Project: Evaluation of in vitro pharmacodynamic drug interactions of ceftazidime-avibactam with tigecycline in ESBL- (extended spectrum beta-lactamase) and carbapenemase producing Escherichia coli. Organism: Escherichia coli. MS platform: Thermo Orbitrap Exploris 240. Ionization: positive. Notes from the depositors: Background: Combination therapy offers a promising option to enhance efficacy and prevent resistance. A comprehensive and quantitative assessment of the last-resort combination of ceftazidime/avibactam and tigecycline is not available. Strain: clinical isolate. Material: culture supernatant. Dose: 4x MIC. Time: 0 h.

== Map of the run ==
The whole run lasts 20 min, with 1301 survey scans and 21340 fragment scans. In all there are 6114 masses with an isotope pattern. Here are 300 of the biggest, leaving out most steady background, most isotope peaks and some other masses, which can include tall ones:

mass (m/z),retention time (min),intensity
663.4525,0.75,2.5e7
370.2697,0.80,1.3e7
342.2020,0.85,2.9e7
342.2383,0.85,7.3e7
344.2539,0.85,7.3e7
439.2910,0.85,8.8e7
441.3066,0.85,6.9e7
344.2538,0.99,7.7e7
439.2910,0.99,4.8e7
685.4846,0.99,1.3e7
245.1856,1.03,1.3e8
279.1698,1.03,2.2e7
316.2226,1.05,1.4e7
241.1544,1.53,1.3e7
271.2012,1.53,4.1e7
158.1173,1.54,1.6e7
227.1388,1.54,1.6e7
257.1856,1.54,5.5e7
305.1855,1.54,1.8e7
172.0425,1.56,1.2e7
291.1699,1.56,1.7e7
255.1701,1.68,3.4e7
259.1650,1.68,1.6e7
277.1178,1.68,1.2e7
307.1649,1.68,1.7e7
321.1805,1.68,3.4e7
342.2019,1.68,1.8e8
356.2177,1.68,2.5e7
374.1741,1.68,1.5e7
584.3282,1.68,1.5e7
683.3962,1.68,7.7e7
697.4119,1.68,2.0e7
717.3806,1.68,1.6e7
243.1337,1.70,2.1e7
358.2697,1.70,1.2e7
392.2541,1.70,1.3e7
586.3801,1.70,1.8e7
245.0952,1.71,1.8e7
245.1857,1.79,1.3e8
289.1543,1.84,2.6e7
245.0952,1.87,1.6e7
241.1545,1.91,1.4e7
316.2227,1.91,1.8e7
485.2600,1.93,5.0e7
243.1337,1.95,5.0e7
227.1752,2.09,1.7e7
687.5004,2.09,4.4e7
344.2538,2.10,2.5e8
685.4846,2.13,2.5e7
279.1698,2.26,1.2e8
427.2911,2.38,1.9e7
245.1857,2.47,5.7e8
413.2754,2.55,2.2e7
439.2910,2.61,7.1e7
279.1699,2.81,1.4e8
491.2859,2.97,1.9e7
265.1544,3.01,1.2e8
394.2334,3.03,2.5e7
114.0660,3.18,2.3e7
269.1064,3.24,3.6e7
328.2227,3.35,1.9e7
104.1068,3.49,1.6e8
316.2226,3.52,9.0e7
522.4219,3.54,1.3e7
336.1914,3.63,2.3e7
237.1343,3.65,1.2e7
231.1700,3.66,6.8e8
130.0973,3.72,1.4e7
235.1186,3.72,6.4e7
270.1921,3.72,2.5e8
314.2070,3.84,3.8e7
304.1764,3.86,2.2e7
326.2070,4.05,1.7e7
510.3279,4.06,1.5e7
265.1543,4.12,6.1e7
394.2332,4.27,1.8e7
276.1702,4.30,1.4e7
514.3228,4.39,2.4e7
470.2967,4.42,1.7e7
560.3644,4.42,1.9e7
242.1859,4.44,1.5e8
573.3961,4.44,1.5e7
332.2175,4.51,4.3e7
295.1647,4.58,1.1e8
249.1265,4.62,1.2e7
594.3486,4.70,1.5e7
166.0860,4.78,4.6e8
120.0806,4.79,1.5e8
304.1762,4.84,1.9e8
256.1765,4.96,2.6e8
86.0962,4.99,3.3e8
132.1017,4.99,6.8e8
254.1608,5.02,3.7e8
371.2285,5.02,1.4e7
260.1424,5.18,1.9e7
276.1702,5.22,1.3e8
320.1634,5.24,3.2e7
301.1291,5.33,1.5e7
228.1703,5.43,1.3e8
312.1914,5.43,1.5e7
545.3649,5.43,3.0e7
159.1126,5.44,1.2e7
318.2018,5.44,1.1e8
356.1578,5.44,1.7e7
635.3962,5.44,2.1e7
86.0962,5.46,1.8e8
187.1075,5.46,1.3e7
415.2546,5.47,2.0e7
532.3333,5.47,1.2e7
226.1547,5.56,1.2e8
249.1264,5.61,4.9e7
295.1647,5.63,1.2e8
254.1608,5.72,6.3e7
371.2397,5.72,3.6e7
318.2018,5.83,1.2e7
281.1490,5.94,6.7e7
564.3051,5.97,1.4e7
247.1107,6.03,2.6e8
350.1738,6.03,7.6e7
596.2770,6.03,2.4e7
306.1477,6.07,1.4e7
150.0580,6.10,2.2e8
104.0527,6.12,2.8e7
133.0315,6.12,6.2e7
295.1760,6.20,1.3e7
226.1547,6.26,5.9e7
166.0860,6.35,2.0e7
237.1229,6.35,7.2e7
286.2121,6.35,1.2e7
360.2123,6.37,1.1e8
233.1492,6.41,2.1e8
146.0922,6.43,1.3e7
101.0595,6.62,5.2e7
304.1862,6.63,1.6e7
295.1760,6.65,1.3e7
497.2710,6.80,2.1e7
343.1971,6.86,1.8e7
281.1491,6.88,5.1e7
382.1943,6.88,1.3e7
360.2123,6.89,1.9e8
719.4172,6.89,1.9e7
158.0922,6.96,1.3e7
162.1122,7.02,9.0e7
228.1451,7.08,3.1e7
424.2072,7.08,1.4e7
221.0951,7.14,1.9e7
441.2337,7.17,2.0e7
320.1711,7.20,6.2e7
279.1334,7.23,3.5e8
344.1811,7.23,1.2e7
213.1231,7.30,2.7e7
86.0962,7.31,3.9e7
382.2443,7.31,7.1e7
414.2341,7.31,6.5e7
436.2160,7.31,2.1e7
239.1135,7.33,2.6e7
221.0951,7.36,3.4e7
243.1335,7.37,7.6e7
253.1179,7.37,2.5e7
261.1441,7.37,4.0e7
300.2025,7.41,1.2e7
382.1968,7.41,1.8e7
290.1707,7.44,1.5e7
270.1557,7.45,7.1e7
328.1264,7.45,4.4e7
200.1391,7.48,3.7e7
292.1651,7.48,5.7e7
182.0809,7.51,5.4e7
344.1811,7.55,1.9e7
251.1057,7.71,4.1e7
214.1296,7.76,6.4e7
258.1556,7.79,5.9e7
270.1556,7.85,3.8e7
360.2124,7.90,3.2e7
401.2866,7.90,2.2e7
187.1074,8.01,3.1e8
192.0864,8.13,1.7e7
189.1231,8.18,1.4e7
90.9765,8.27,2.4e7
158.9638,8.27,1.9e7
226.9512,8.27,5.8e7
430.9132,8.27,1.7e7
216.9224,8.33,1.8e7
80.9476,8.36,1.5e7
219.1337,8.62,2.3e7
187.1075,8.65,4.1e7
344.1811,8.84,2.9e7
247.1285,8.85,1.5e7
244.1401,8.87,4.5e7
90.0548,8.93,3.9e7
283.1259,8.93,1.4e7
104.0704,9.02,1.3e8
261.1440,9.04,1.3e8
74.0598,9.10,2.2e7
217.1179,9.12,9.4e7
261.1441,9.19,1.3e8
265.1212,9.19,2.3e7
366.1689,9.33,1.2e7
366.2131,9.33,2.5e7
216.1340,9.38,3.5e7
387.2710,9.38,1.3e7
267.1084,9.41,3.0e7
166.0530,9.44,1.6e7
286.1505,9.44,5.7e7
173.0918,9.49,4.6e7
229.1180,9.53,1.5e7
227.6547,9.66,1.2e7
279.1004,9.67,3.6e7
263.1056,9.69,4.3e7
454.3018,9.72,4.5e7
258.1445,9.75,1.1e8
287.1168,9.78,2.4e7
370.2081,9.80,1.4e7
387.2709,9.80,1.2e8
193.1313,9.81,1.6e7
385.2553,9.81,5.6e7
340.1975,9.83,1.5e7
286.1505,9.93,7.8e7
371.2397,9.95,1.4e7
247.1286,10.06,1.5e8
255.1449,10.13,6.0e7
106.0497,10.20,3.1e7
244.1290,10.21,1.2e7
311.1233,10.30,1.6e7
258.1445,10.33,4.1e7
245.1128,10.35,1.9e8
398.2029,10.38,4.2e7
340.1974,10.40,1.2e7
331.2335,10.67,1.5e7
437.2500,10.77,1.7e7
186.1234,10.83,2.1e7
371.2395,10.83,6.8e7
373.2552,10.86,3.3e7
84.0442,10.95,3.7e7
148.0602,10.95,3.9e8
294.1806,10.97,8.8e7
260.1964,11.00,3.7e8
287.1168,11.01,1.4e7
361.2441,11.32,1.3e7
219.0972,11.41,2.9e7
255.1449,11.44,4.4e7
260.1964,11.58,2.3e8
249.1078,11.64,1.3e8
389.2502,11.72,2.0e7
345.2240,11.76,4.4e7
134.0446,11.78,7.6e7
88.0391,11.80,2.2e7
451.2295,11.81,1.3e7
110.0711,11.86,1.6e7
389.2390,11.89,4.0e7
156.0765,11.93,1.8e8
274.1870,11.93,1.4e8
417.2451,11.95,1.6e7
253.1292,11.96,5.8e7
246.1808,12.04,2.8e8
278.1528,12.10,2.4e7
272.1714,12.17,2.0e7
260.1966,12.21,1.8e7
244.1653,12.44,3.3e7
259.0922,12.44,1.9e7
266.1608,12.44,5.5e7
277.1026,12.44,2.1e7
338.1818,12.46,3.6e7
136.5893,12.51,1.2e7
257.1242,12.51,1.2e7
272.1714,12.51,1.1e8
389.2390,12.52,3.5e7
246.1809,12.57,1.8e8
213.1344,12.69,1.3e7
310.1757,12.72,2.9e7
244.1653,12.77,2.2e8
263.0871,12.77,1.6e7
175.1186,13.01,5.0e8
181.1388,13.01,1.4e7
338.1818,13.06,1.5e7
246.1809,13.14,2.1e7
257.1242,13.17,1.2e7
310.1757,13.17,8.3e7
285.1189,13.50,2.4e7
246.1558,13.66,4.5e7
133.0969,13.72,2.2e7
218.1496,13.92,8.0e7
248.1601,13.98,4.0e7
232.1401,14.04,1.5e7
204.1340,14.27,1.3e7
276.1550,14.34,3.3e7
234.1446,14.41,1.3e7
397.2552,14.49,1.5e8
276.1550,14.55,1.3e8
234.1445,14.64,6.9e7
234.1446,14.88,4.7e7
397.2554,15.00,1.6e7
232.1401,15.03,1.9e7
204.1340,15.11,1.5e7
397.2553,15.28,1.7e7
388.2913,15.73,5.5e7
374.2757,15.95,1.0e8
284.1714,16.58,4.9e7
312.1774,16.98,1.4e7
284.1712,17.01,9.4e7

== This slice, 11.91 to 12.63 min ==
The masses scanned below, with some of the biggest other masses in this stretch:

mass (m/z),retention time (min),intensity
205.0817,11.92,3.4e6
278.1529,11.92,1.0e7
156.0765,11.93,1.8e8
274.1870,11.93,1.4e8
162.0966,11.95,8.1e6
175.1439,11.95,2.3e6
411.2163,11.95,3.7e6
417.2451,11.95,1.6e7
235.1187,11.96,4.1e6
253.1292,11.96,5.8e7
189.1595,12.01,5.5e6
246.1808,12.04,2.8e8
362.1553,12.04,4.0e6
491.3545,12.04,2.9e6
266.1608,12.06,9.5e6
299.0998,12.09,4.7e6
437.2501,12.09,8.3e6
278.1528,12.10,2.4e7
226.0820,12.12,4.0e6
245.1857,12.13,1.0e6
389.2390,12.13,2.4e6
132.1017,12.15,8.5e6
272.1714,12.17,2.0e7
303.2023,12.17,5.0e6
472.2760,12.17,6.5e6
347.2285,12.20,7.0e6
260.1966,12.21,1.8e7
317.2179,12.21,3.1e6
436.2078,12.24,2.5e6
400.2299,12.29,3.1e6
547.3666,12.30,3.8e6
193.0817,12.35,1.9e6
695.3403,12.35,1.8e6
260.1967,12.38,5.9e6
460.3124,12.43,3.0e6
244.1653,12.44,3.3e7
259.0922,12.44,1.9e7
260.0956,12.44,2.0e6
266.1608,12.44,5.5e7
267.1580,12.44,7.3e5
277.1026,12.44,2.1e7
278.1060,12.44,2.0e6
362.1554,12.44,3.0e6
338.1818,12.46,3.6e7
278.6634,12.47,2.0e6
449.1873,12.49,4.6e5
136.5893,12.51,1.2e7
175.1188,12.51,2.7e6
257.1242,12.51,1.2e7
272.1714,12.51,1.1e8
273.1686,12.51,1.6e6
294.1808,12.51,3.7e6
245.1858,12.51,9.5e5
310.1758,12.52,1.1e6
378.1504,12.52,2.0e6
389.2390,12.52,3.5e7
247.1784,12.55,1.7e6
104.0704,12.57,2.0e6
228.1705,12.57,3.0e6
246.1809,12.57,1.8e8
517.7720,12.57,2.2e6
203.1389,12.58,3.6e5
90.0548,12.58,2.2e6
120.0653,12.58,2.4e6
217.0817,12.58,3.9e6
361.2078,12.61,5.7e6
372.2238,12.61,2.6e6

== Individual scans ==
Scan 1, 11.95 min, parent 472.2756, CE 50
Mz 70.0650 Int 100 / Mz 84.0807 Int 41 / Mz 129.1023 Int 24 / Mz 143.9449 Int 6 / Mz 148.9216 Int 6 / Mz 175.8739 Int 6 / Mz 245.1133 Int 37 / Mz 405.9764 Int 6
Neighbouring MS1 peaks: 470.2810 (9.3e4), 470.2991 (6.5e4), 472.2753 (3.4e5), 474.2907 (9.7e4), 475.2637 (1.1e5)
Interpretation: Likely formula C21H37N5O7 ([M+H]+, ion C21H38N5O7+).
Structure candidates for C21H37N5O7 [M+H]+, most likely first: CC(C)C(NC(=O)C(N)CCCCN)C(=O)N1CCCC1C(=O)NC(CCC(=O)O)C(=O)O (in silico) 20% | something else 80%
Assigned peaks: 70.0650 C4H8N+ | 84.0807 C5H10N+ | 129.1023 C6H13N2O+ | 245.1133 C10H17N2O5+

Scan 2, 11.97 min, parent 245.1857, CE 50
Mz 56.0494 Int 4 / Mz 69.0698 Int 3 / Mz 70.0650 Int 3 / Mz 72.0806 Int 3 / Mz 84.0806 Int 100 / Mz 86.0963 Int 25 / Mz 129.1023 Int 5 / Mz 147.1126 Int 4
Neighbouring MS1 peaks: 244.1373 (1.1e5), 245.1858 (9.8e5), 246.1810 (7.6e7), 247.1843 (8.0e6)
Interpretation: By mass alone: 86.0963 C5H12N+, 84.0806 C5H10N+.

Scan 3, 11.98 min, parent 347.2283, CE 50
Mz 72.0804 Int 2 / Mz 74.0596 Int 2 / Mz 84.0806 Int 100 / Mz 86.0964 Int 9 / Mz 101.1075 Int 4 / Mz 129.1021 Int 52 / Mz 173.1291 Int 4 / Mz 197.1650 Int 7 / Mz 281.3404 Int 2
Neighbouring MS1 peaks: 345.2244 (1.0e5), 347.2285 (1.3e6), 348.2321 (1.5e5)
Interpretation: Tentatively Lys-Leu-Ser, CC(C)CC(NC(=O)C(N)CCCCN)C(=O)NC(CO)C(=O)O or a related isomer (C15H30N4O5, [M+H]+). Class: Polypeptides.
Structure candidates for C15H30N4O5 [M+H]+, most likely first: Lys-Leu-Ser, CC(C)CC(NC(=O)C(N)CCCCN)C(=O)NC(CO)C(=O)O 21% | Lys-Ile-Ser, CCC(C)C(NC(=O)C(N)CCCCN)C(=O)NC(CO)C(=O)O 5% | something else 74%
Assigned peaks: 84.0806 C5H10N+ | 86.0964 C5H12N+ | 101.1075 C5H13N2+ | 129.1021 C6H13N2O+ | 173.1291 C8H17N2O2+ | 197.1650 C11H21N2O+

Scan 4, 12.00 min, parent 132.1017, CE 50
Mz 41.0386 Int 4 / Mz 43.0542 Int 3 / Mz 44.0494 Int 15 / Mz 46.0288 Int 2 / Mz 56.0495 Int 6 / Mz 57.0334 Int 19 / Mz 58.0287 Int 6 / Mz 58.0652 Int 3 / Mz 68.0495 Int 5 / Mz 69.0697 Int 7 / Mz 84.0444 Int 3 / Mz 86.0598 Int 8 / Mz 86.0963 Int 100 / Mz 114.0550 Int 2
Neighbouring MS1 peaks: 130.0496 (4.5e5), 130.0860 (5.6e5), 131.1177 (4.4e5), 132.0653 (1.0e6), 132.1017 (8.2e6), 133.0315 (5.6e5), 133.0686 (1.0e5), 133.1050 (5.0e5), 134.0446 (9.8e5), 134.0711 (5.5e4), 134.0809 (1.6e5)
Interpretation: [M+H]+ of C6H13NO2. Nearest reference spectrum Leucine, CC(C)CC(N)C(=O)O; the fit is partial, so an isomer is as likely. Alternative with the same formula: Norleucine (CCCCC(N)C(=O)O).
Assigned peaks: 41.0386 C3H5+ (C3H9NO2 lost) | 43.0542 C3H7+ (C3H7NO2 lost) | 44.0494 C2H6N+ (C4H8O2 lost) | 69.0697 C5H9+ (CH5NO2 lost) | 86.0963 C5H12N+ (CH2O2 lost)

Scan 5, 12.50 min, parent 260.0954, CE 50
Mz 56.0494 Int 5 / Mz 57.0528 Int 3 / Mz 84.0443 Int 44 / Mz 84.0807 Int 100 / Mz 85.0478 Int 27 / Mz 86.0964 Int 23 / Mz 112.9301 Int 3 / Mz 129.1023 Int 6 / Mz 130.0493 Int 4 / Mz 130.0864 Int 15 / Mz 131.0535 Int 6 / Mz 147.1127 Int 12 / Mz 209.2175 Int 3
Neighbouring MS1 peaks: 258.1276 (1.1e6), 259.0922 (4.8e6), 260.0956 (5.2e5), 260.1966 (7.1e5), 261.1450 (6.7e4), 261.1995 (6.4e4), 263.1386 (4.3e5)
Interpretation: The ion is C10H15N2O6+. Class: Carboxylic acids and derivatives. The selected precursor is its M+1 isotope peak. The spectrum may be mixed.

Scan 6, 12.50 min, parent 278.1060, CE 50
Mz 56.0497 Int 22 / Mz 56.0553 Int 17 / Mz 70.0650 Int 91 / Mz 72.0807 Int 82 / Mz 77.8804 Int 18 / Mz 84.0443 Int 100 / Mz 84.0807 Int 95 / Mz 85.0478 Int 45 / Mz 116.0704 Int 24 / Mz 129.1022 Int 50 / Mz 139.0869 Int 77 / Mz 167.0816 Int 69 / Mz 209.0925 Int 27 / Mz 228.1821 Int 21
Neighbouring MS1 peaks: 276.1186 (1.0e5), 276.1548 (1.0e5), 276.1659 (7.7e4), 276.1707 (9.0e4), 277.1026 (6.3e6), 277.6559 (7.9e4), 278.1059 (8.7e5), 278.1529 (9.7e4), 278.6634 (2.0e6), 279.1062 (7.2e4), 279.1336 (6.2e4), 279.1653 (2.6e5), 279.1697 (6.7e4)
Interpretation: Likely .gamma.-Glutamyl-L-glutamic Acid, NC(CCC(=O)NC(CCC(=O)O)C(=O)O)C(=O)O (C10H16N2O7, [M+H]+). Class: Carboxylic acids and derivatives. The selected precursor is its M+1 isotope peak.

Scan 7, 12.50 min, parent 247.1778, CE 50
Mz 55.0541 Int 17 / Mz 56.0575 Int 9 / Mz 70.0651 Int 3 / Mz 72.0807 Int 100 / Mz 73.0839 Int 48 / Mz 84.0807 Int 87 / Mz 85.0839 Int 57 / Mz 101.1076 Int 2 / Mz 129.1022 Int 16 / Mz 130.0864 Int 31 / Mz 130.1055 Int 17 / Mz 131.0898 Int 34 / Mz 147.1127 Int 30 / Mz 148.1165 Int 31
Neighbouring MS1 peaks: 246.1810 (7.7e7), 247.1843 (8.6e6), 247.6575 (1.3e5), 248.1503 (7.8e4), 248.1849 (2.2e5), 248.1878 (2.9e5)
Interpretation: By mass alone: 147.1127 C6H15N2O2+, 130.0864 C6H12NO2+, 129.1022 C6H13N2O+, 84.0807 C5H10N+, 72.0807 C4H10N+, 55.0541 C4H7+. The spectrum may be mixed.

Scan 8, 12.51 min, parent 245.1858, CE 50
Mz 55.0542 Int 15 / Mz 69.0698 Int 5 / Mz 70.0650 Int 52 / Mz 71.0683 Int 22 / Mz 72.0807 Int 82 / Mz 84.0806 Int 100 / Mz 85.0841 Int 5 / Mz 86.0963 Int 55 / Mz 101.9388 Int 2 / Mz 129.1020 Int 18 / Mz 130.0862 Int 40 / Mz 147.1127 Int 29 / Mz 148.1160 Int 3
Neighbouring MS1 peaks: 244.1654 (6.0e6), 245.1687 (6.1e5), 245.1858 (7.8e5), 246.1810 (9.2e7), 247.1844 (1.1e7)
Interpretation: By mass alone: 147.1127 C6H15N2O2+, 130.0862 C6H12NO2+, 129.1020 C6H13N2O+, 86.0963 C5H12N+, 84.0806 C5H10N+, 72.0807 C4H10N+, 70.0650 C4H8N+, 69.0698 C5H9+, 55.0542 C4H7+. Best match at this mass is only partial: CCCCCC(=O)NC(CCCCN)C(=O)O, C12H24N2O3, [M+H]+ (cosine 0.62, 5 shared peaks). The spectrum may be mixed.

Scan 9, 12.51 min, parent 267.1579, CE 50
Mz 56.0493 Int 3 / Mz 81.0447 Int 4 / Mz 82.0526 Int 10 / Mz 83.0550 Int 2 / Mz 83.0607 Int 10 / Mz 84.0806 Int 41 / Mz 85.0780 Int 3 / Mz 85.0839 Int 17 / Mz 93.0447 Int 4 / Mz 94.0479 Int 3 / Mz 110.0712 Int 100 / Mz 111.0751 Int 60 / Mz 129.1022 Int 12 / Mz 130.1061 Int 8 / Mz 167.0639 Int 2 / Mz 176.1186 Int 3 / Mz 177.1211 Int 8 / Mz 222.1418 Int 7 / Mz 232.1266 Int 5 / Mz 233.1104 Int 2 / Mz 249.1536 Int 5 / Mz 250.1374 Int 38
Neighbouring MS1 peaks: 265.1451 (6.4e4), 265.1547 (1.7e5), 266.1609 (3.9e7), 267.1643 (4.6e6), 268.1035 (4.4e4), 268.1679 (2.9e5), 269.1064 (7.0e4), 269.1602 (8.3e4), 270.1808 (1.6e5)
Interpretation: By mass alone: 129.1022 C6H13N2O+, 110.0712 C5H8N3+, 84.0806 C5H10N+, 83.0607 C4H7N2+. The spectrum may be mixed.

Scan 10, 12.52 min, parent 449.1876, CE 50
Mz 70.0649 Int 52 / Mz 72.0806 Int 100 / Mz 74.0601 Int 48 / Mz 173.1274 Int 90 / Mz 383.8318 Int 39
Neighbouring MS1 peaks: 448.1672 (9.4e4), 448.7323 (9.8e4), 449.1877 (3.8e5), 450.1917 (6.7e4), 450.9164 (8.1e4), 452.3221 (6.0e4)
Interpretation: Likely formula C17H28N4O10 ([M+H]+, ion C17H29N4O10+). Class: Polypeptides. A better scan would help confirm this.
Structure candidates for C17H28N4O10 [M+H]+, most likely first: CC(C)C(NC(=O)C(N)C(C)O)C(=O)NC(CC(=O)O)C(=O)NC(CC(=O)O)C(=O)O (in silico) 8% | CC(C)C(NC(=O)C(N)C(C)O)C(=O)NC(CC(=O)NC(CC(=O)O)C(=O)O)C(=O)O (in silico) 4% | something else 88%
Assigned peaks: 70.0649 C4H8N+ | 72.0806 C4H10N+ | 74.0601 C3H8NO+ | 173.1274 C8H17N2O2+

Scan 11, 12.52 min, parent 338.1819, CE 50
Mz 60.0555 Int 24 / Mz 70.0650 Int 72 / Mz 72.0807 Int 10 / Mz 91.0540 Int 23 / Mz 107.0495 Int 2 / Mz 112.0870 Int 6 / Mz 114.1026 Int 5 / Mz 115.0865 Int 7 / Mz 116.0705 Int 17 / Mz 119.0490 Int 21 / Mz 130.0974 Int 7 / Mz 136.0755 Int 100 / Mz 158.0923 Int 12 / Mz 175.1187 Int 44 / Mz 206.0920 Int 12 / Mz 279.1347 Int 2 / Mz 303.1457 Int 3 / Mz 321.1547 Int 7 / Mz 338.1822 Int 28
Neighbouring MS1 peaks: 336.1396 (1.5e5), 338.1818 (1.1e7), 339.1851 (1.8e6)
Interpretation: [M+H]+ of C15H23N5O4; probably Kyotorphin, N=C(N)NCCCC(NC(=O)C(N)Cc1ccc(O)cc1)C(=O)O or a near isomer. Class: Carboxylic acids and derivatives.
Assigned peaks: 70.0650 C4H8N+ | 72.0807 C4H10N+ | 91.0540 C7H7+ | 112.0870 C5H10N3+ | 114.1026 C5H12N3+ | 115.0865 C5H11N2O+ | 116.0705 C5H10NO2+ | 119.0490 C8H7O+ | 130.0974 C5H12N3O+ | 136.0755 C8H10NO+ | 158.0923 C6H12N3O2+ | 175.1187 C6H15N4O2+ | 206.0920 C10H12N3O2+ | 321.1547 C15H21N4O4+ (NH3 lost) | 338.1822 C15H24N5O4+ (precursor)

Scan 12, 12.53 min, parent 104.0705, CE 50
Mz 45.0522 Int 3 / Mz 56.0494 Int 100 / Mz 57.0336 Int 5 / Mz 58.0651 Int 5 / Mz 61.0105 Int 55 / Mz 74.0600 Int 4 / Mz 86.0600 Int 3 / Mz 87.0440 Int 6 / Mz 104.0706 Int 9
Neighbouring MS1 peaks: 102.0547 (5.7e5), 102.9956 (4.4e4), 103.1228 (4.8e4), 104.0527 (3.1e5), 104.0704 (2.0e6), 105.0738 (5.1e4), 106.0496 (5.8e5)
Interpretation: Likely formula C4H9NO2 ([M+H]+, ion C4H10NO2+).
Structure candidates for C4H9NO2 [M+H]+, most likely first: (3-aminooxetan-3-yl)methanol, NC1(CO)COC1 11% | something else 89%
Assigned peaks: 56.0494 C3H6N+ (CH4O2 lost) | 57.0336 C3H5O+ (CH5NO lost) | 58.0651 C3H8N+ (CH2O2 lost) | 74.0600 C3H8NO+ (CH2O lost) | 87.0440 C4H7O2+ (NH3 lost) | 104.0706 C4H10NO2+ (precursor)

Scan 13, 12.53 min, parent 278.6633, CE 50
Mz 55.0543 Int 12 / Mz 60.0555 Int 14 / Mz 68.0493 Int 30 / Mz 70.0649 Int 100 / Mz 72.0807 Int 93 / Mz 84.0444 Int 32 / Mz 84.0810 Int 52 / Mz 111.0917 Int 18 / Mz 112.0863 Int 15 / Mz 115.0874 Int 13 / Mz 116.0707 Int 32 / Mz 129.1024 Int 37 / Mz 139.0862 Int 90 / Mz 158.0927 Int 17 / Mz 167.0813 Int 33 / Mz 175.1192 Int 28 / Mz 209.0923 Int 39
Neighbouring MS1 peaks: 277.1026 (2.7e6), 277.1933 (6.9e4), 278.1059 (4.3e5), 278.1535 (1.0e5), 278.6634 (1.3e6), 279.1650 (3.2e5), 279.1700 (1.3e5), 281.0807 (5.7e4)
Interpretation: By mass alone: 72.0807 C4H10N+, 70.0649 C4H8N+, 68.0493 C4H6N+, 55.0543 C4H7+.

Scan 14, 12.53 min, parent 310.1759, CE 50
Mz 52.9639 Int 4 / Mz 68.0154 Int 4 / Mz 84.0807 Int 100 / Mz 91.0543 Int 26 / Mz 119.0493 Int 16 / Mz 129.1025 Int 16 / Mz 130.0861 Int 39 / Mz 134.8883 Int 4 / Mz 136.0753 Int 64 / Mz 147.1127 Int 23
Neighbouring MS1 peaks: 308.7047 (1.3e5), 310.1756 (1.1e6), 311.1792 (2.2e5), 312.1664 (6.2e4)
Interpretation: [M+H]+ of C15H23N3O4; probably tyrosyllysine, NCCCCC(NC(=O)C(N)Cc1ccc(O)cc1)C(=O)O or a near isomer. Class: Carboxylic acids and derivatives.
Assigned peaks: 84.0807 C5H10N+ | 91.0543 C7H7+ | 119.0493 C8H7O+ | 129.1025 C6H13N2O+ | 130.0861 C6H12NO2+ | 136.0753 C8H10NO+ | 147.1127 C6H15N2O2+

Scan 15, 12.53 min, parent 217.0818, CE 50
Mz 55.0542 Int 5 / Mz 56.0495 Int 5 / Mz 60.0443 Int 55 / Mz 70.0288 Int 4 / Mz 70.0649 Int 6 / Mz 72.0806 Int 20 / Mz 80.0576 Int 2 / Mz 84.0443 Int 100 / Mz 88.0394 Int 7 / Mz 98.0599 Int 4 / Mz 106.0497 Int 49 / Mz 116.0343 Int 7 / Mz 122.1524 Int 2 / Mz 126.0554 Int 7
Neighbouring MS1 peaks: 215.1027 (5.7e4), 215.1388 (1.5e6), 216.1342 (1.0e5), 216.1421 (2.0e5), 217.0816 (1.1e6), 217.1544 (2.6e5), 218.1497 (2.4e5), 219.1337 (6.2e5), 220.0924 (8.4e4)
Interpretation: Tentatively O=C1CCC(C(=O)NC(CO)C(=O)O)N1 or a related isomer (C8H12N2O5, [M+H]+). Class: Carboxylic acids and derivatives.
Structure candidates, most likely first: O=C1CCC(C(=O)NC(CO)C(=O)O)N1 as [M+H]+ 46% | H-glu-ser-oh, NC(CCC(=O)O)C(=O)NC(CO)C(=O)O as [M+H-H2O]+ 9% | something else 45%
Assigned peaks: 55.0542 C4H7+ | 56.0495 C3H6N+ | 60.0443 C2H6NO+ | 70.0288 C3H4NO+ | 70.0649 C4H8N+ | 72.0806 C4H10N+ | 84.0443 C4H6NO+ | 88.0394 C3H6NO2+ | 106.0497 C3H8NO3+ | 116.0343 C4H6NO3+ | 126.0554 C6H8NO2+ (C2H5NO3 lost)

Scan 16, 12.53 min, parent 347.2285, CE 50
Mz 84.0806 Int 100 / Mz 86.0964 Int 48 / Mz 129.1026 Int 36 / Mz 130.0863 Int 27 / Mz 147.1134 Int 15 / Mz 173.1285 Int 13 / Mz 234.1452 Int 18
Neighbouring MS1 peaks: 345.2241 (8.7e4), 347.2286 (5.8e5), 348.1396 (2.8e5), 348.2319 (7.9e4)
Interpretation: Tentatively isoleucylseryllysine, CCC(C)C(N)C(=O)NC(CO)C(=O)NC(CCCCN)C(=O)O or a related isomer (C15H30N4O5, [M+H]+).
Structure candidates for C15H30N4O5 [M+H]+, most likely first: isoleucylseryllysine, CCC(C)C(N)C(=O)NC(CO)C(=O)NC(CCCCN)C(=O)O 23% | Leu-Ser-Lys, CC(C)CC(N)C(=O)NC(CO)C(=O)NC(CCCCN)C(=O)O 3% | something else 74%
Assigned peaks: 84.0806 C5H10N+ | 86.0964 C5H12N+ | 129.1026 C6H13N2O+ | 130.0863 C6H12NO2+ | 147.1134 C6H15N2O2+ | 173.1285 C8H17N2O2+ | 234.1452 C9H20N3O4+

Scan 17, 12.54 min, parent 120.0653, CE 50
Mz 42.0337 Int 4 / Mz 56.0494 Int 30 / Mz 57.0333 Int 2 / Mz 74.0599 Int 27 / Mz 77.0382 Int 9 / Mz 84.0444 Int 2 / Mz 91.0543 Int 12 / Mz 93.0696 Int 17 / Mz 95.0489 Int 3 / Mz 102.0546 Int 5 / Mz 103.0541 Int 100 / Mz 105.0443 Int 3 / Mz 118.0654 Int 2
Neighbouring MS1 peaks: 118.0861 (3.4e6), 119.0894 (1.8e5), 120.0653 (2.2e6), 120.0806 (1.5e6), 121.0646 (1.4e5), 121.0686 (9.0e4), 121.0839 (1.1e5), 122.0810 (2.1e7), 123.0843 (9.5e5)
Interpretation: The ion is C4H10NO3+.

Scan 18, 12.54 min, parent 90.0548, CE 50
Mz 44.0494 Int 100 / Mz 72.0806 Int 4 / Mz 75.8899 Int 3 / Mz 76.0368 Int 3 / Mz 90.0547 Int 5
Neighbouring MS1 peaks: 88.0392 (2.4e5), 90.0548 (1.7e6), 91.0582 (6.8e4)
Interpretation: Tentatively Alanine, CC(N)C(=O)O (C3H7NO2, [M+H]+). Class: Carboxylic acids and derivatives.
Structure candidates for C3H7NO2 [M+H]+, most likely first: Alanine, CC(N)C(=O)O 51% | Sarcosine, CNCC(=O)O 13% | something else 36%
Assigned peaks: 44.0494 C2H6N+ (CH2O2 lost) | 90.0547 C3H8NO2+ (precursor)

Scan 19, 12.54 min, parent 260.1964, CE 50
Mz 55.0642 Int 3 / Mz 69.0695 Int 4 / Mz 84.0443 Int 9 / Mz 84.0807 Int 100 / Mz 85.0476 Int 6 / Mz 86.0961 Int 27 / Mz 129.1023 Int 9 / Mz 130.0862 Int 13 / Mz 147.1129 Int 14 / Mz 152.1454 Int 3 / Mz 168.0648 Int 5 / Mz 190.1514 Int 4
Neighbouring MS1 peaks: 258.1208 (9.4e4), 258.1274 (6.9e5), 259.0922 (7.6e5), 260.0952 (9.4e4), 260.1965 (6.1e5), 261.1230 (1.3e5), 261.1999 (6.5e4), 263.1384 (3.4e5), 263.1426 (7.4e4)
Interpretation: Tentatively H-Lys-Leu-OH, CC(C)CC(NC(=O)C(N)CCCCN)C(=O)O or a related isomer (C12H25N3O3, [M+H]+). Class: Carboxylic acids and derivatives.
Assigned peaks: 84.0443 C4H6NO+ | 84.0807 C5H10N+ | 86.0961 C5H12N+ | 129.1023 C6H13N2O+ | 130.0862 C6H12NO2+ | 147.1129 C6H15N2O2+

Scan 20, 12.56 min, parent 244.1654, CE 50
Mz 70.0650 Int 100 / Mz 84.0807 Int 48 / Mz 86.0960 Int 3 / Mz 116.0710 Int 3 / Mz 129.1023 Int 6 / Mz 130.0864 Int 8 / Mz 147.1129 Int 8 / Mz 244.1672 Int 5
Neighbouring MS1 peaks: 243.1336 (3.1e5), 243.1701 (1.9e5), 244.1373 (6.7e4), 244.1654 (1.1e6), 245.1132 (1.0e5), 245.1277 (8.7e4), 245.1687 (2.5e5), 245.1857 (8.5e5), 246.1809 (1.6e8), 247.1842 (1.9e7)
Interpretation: Tentatively Lysylproline, NCCCCC(N)C(=O)N1CCCC1C(=O)O or a related isomer (C11H21N3O3, [M+H]+).
Structure candidates for C11H21N3O3 [M+H]+, most likely first: Lysylproline, NCCCCC(N)C(=O)N1CCCC1C(=O)O 17% | prolyllysine, NCCCCC(NC(=O)C1CCCN1)C(=O)O 14% | something else 69%
Assigned peaks: 70.0650 C4H8N+ | 84.0807 C5H10N+ | 129.1023 C6H13N2O+ | 130.0864 C6H12NO2+ | 147.1129 C6H15N2O2+ (C5H7NO lost) | 244.1672 C11H22N3O3+ (precursor)

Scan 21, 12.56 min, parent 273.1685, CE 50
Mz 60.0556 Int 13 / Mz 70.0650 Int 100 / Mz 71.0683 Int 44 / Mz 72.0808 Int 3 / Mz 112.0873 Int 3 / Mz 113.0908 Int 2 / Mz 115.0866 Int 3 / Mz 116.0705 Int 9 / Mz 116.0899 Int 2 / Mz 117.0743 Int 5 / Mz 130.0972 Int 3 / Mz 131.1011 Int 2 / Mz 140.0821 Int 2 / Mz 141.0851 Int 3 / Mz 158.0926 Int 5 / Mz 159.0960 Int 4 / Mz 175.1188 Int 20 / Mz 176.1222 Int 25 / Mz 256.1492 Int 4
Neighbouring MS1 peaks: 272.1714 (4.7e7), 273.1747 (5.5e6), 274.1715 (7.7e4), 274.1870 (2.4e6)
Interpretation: By mass alone: 70.0650 C4H8N+. The spectrum may be mixed.

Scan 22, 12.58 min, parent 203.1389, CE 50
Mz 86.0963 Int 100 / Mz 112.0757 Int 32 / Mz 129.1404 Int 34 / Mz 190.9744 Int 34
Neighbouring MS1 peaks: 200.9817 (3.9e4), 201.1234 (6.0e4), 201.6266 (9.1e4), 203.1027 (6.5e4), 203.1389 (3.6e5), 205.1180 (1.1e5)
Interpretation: Likely formula C9H18N2O3 ([M+H]+, ion C9H19N2O3+). Class: Carboxylic acids and derivatives.
Structure candidates for C9H18N2O3 [M+H]+, most likely first: Leu-ala, CC(C)CC(N)C(=O)NC(C)C(=O)O 9% | Ala-Ile, CCC(C)C(NC(=O)C(C)N)C(=O)O 3% | something else 88%
Assigned peaks: 86.0963 C5H12N+ | 112.0757 C6H10NO+ (C3H9NO2 lost)

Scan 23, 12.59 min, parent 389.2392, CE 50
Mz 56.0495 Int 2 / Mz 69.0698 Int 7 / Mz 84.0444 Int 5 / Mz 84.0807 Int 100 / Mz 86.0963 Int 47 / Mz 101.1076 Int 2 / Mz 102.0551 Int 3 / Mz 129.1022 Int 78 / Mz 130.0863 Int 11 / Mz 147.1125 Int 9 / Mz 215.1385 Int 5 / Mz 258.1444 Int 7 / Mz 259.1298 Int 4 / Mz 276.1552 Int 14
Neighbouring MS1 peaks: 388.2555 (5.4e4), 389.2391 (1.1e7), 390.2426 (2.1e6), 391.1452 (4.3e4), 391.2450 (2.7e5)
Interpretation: Tentatively Lys-Ile-Glu, CCC(C)C(NC(=O)C(N)CCCCN)C(=O)NC(CCC(=O)O)C(=O)O or a related isomer (C17H32N4O6, [M+H]+). Class: Polypeptides.
Structure candidates for C17H32N4O6 [M+H]+, most likely first: Lys-Ile-Glu, CCC(C)C(NC(=O)C(N)CCCCN)C(=O)NC(CCC(=O)O)C(=O)O 30% | Lys-Leu-Glu, CC(C)CC(NC(=O)C(N)CCCCN)C(=O)NC(CCC(=O)O)C(=O)O 11% | something else 59%
Assigned peaks: 69.0698 C5H9+ | 84.0444 C4H6NO+ | 84.0807 C5H10N+ | 86.0963 C5H12N+ | 129.1022 C6H13N2O+ | 130.0863 C6H12NO2+ | 147.1125 C6H15N2O2+ | 215.1385 C10H19N2O3+ | 258.1444 C11H20N3O4+ | 276.1552 C11H22N3O5+

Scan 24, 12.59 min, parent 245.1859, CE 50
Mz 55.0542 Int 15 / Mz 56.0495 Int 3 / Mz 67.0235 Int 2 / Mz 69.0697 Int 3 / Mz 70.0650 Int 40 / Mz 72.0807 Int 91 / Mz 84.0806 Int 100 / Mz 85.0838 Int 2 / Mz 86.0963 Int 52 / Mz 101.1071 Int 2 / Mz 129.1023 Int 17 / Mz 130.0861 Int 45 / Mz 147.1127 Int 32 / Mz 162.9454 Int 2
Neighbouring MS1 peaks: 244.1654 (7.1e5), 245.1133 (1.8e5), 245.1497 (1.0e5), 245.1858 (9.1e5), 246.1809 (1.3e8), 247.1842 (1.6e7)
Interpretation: By mass alone: 147.1127 C6H15N2O2+, 130.0861 C6H12NO2+, 129.1023 C6H13N2O+, 86.0963 C5H12N+, 84.0806 C5H10N+, 72.0807 C4H10N+, 70.0650 C4H8N+, 55.0542 C4H7+. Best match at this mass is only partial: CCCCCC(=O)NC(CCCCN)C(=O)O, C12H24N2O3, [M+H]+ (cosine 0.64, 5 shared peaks).

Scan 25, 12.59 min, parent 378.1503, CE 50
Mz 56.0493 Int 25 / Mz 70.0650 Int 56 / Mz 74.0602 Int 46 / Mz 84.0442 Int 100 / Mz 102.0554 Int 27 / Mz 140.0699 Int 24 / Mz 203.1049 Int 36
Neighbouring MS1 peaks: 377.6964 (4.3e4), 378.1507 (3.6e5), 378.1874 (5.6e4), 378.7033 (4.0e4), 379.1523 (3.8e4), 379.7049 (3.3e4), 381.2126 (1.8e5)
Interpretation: Tentatively Thr-Glu-Glu, CC(O)C(N)C(=O)NC(CCC(=O)O)C(=O)NC(CCC(=O)O)C(=O)O or a related isomer (C14H23N3O9, [M+H]+).
Assigned peaks: 56.0493 C3H6N+ | 70.0650 C4H8N+ | 74.0602 C3H8NO+ | 84.0442 C4H6NO+ | 102.0554 C4H8NO2+ | 140.0699 C7H10NO2+ | 203.1049 C11H13N3O+•

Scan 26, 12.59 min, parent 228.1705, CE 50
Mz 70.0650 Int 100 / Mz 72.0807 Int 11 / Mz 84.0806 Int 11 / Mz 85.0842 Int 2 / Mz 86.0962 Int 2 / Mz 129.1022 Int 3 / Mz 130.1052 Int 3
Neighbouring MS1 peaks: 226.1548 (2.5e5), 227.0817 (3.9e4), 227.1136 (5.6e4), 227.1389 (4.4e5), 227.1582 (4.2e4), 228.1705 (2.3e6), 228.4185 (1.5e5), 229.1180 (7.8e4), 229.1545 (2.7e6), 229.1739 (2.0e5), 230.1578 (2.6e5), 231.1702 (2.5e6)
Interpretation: Likely formula C11H21N3O2 ([M+H]+, ion C11H22N3O2+). Class: Carboxylic acids and derivatives.
Assigned peaks: 70.0650 C4H8N+ | 72.0807 C4H10N+ | 84.0806 C5H10N+

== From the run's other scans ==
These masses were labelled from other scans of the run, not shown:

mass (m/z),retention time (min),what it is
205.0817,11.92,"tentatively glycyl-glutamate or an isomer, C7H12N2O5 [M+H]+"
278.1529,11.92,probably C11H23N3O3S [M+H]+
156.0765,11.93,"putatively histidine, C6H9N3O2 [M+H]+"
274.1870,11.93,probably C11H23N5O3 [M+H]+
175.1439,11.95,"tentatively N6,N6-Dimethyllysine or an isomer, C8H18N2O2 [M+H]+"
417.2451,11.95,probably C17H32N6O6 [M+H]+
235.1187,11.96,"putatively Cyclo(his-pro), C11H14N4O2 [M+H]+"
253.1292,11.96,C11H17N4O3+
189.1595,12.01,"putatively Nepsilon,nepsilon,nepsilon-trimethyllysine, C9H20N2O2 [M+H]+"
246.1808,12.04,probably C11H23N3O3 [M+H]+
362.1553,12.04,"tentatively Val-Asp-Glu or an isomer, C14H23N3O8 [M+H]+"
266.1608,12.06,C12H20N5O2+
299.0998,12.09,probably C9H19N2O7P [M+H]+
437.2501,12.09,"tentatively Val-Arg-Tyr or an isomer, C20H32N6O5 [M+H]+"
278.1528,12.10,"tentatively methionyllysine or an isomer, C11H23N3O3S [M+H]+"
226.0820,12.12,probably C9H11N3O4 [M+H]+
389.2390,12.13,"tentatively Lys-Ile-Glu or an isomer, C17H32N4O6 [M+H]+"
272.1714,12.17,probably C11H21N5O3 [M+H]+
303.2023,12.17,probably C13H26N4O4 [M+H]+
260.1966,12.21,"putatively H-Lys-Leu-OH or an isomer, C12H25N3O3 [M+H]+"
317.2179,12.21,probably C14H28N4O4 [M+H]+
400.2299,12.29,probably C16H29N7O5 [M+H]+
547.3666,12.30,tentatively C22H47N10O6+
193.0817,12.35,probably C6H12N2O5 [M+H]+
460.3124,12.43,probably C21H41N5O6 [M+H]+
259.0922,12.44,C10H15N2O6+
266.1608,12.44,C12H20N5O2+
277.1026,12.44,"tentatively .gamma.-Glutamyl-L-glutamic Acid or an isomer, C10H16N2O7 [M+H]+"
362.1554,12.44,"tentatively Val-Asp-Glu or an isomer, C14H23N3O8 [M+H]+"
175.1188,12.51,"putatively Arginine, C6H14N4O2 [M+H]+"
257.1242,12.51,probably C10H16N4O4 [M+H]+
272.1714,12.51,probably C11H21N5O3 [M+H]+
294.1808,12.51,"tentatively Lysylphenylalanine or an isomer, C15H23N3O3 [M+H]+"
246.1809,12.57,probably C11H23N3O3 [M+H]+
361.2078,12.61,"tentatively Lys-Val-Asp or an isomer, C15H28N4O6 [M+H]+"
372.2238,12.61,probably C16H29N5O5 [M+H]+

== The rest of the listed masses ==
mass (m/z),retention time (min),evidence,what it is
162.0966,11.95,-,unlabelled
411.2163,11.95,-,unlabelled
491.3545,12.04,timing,probably [2M+H]+ of the molecule that gives 246.1808 (C11H23N3O3)
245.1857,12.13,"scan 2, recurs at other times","unlabelled (perhaps background, or a peak's tail)"
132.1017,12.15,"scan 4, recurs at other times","tentatively Leucine or an isomer, C6H13NO2 [M+H]+ (perhaps background, or a peak's tail)"
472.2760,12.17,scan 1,probably C21H37N5O7 [M+H]+
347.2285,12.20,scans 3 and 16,"tentatively Lys-Leu-Ser or an isomer, C15H30N4O5 [M+H]+"
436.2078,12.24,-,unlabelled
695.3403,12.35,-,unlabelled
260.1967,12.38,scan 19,"tentatively H-Lys-Leu-OH or an isomer, C12H25N3O3 [M+H]+"
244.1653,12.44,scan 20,"tentatively Lysylproline or an isomer, C11H21N3O3 [M+H]+"
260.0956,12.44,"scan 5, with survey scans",probably an isotope peak of 259.0922
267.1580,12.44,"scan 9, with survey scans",probably an isotope peak of 266.1608
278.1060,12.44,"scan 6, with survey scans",probably an isotope peak of 277.1026
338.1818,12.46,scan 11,"likely Kyotorphin or an isomer, C15H23N5O4 [M+H]+"
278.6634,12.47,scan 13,unlabelled
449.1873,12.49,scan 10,probably C17H28N4O10 [M+H]+
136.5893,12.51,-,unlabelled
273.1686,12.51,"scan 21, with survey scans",probably an isotope peak of 272.1714
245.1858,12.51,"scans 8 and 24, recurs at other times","unlabelled (perhaps background, or a peak's tail)"
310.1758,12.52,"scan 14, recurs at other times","likely tyrosyllysine or an isomer, C15H23N3O4 [M+H]+ (perhaps background, or a peak's tail)"
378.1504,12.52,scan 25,"tentatively Thr-Glu-Glu or an isomer, C14H23N3O9 [M+H]+"
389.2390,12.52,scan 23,"tentatively Lys-Ile-Glu or an isomer, C17H32N4O6 [M+H]+"
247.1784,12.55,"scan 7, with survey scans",probably an isotope peak of 246.1809
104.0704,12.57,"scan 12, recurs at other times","probably C4H9NO2 [M+H]+ (perhaps background, or a peak's tail)"
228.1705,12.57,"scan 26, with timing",probably [M+H-H2O]+ of the molecule that gives 246.1809 (C11H23N3O3)
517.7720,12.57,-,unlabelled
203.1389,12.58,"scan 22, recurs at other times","probably C9H18N2O3 [M+H]+ (perhaps background, or a peak's tail)"
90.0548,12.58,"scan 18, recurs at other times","tentatively Alanine, C3H7NO2 [M+H]+ (perhaps background, or a peak's tail)"
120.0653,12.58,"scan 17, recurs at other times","probably C4H10NO3+ (perhaps background, or a peak's tail)"
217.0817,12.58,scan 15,"tentatively O=C1CCC(C(=O)NC(CO)C(=O)O)N1 or an isomer, C8H12N2O5 [M+H]+"

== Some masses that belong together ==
- At 12.04 min, 2 masses probably come from one molecule, C11H23N3O3: 246.1808 [M+H]+ and 491.3545 [2M+H]+.
- At 12.57 min, 2 masses probably come from one molecule, C11H23N3O3: 246.1809 [M+H]+ and 228.1705 [M+H-H2O]+.